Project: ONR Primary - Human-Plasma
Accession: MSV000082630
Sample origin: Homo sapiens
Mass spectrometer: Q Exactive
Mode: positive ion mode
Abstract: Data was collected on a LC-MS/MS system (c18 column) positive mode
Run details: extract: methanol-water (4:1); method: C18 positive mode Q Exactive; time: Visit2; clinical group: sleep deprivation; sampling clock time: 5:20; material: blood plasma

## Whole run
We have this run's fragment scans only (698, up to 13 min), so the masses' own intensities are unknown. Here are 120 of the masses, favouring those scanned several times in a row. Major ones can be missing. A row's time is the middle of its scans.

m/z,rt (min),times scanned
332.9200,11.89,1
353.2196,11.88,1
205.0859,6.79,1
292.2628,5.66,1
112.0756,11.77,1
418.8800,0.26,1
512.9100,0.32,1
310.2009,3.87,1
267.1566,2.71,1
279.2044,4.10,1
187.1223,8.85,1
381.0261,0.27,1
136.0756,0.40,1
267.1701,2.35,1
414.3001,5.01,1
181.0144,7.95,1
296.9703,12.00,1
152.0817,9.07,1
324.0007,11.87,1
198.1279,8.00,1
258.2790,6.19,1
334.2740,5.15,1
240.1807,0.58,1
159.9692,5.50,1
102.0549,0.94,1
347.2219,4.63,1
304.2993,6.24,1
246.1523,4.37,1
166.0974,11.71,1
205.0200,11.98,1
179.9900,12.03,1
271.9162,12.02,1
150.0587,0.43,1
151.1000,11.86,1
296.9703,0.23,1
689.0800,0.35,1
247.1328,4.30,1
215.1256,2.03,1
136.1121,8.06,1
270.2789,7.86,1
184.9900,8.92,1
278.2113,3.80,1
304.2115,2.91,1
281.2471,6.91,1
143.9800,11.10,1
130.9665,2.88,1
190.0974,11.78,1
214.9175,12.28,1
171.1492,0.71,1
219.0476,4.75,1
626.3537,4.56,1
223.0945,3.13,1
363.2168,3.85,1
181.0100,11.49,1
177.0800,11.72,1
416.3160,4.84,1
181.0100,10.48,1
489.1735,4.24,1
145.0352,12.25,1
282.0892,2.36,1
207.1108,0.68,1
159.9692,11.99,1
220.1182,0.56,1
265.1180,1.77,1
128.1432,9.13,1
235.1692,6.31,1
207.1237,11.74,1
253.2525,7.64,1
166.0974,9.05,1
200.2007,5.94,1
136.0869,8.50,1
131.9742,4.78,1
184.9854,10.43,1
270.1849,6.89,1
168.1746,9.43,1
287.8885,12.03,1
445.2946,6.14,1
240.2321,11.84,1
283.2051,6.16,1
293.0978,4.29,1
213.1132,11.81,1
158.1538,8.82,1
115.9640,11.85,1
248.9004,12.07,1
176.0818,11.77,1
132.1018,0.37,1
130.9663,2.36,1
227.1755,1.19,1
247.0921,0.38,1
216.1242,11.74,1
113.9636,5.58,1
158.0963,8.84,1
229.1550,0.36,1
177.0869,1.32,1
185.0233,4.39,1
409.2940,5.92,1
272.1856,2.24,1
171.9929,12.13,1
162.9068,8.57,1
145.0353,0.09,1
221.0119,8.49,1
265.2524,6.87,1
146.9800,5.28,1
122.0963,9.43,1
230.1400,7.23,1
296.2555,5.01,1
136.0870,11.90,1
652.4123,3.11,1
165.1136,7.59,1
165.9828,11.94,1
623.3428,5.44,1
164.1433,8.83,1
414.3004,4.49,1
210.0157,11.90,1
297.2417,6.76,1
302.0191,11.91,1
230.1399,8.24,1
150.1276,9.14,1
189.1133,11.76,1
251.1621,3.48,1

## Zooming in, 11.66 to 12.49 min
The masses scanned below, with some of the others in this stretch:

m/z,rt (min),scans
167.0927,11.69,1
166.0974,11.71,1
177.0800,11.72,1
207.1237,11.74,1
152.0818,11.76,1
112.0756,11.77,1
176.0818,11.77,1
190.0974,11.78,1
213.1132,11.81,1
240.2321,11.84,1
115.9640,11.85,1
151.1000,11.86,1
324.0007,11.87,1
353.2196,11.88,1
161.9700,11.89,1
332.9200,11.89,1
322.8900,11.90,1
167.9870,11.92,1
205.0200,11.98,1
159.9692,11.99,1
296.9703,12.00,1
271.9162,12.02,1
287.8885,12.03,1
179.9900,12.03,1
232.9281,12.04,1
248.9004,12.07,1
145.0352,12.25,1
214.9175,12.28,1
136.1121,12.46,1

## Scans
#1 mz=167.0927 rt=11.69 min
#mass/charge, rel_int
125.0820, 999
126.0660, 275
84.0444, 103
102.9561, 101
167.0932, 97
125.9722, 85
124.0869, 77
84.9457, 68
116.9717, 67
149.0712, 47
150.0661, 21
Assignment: C7H11N4O+; most likely C7H10N4O as [M+H]+. No structure assigned. Likely class: Organonitrogen compounds.
Candidates for C7H10N4O [M+H]+, with the chance of each:
- N-(2-amino-6-methylpyrimidin-4-yl)acetamide, CC(=O)Nc1cc(C)nc(N)n1: 0.20
- CC(=O)Nc1nc(N)ncc1C (in silico): 0.03
- CC(=O)Nc1nnc(C)c(C)n1 (in silico): 0.03
- none of these: 0.74
Annotated peaks:
- 84.0444 C4H6NO+ (loss of C3H5N3)
- 124.0869 C6H10N3+ (loss of HNCO)
- 125.0820 C5H9N4+ (loss of C2H2O)
- 126.0660 C5H8N3O+ (loss of C2H3N)
- 167.0932 C7H11N4O+ (precursor)

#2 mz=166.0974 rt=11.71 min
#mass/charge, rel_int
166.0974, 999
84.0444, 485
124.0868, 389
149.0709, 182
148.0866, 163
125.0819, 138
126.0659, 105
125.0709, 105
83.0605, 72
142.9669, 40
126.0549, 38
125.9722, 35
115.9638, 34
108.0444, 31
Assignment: Ion formula C8H12N3O+; adduct and structure open.
Annotated peaks:
- 83.0605 C4H7N2+ (loss of C4H5NO)
- 84.0444 C4H6NO+ (loss of C4H6N2)
- 108.0444 C6H6NO+ (loss of C2H6N2)
- 124.0868 C6H10N3+ (loss of C2H2O)
- 125.0709 C6H9N2O+ (loss of C2H3N)
- 126.0659 C5H8N3O+ (loss of C3H4)
- 148.0866 C8H10N3+ (loss of H2O)
- 149.0709 C8H9N2O+ (loss of NH3)
- 166.0974 C8H12N3O+ (precursor)

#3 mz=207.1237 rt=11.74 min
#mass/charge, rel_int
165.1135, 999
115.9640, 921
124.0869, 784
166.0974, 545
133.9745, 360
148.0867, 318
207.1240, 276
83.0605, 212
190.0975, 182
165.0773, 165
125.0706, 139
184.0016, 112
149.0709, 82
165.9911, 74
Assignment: Ion formula C10H15N4O+; adduct and structure open.
Annotated peaks:
- 83.0605 C4H7N2+
- 124.0869 C6H10N3+ (loss of C4H5NO)
- 125.0706 C6H9N2O+ (loss of C4H6N2)
- 148.0867 C8H10N3+ (loss of C2H5NO)
- 149.0709 C8H9N2O+ (loss of C2H6N2)
- 165.0773 C7H9N4O+ (loss of C3H6)
- 165.1135 C8H13N4+ (loss of C2H2O)
- 166.0974 C8H12N3O+ (loss of C2H3N)
- 190.0975 C10H12N3O+ (loss of NH3)
- 207.1240 C10H15N4O+ (precursor)

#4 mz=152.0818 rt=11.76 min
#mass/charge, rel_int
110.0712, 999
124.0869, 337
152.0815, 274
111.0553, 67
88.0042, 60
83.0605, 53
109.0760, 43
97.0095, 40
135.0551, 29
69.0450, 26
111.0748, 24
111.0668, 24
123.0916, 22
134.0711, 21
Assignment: Ion formula C7H10N3O+; adduct and structure open.
Annotated peaks:
- 83.0605 C4H7N2+ (loss of C3H3NO)
- 109.0760 C6H9N2+ (loss of HNCO)
- 110.0712 C5H8N3+ (loss of C2H2O)
- 111.0553 C5H7N2O+ (loss of C2H3N)
- 124.0869 C6H10N3+ (loss of CO)
- 152.0815 C7H10N3O+ (precursor)

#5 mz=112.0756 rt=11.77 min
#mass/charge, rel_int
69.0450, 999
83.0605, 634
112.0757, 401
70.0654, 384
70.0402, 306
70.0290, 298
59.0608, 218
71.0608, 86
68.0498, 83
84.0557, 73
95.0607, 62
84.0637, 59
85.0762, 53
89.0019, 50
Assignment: C6H10NO+; most likely C6H9NO as [M+H]+. No structure assigned.

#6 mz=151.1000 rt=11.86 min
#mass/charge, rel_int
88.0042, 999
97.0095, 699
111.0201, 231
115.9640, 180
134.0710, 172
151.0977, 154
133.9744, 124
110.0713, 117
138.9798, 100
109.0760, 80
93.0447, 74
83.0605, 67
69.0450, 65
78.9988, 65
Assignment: C7H11N4+; most likely C7H10N4 as [M+H]+. No structure assigned. Much of the strong signal is not assigned to this ion.

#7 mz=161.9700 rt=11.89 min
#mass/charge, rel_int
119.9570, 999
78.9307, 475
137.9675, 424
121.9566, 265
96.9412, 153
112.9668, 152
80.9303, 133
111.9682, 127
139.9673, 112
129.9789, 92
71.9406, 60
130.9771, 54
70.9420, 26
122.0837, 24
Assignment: Reads as inorganic or metal-containing ion.

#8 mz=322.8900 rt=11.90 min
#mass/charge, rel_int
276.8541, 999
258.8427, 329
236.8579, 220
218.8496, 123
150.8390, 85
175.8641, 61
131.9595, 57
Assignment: Reads as inorganic or metal-containing ion.

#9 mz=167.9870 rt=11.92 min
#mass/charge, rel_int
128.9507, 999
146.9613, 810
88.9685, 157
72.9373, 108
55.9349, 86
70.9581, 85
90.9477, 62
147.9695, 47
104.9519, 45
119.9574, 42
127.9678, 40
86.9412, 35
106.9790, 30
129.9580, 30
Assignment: Reads as inorganic or metal-containing ion.

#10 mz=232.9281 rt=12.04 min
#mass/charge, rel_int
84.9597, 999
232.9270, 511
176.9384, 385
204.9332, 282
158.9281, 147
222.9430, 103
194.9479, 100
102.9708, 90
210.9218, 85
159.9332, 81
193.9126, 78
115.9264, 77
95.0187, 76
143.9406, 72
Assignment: Reads as inorganic or metal-containing ion.

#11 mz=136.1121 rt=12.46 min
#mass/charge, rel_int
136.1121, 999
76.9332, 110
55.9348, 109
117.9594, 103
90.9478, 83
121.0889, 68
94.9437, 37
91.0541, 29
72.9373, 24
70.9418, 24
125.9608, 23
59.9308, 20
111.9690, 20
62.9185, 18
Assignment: Best ion formula, uncertain: C9H14N+.

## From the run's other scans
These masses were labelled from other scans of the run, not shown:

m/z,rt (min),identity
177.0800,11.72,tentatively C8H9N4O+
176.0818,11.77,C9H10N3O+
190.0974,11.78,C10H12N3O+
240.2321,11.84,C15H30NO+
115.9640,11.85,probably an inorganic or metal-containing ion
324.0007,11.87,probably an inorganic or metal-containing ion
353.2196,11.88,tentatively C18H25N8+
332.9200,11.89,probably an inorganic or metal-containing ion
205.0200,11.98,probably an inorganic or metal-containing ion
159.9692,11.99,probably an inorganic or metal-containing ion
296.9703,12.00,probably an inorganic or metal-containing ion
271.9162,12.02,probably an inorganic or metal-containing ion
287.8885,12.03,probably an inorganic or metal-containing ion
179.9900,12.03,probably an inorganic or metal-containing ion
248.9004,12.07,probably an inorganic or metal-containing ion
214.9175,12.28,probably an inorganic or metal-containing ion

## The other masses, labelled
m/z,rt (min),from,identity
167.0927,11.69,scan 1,probably C7H10N4O [M+H]+
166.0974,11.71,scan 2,C8H12N3O+
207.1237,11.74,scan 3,C10H15N4O+
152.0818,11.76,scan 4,C7H10N3O+
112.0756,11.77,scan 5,probably C6H9NO [M+H]+
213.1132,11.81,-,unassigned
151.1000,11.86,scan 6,probably C7H10N4 [M+H]+ (the spectrum may be mixed)
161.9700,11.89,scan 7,probably an inorganic or metal-containing ion
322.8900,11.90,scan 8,probably an inorganic or metal-containing ion
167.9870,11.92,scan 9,probably an inorganic or metal-containing ion
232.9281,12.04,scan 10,probably an inorganic or metal-containing ion
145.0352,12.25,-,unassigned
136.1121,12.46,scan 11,tentatively C9H14N+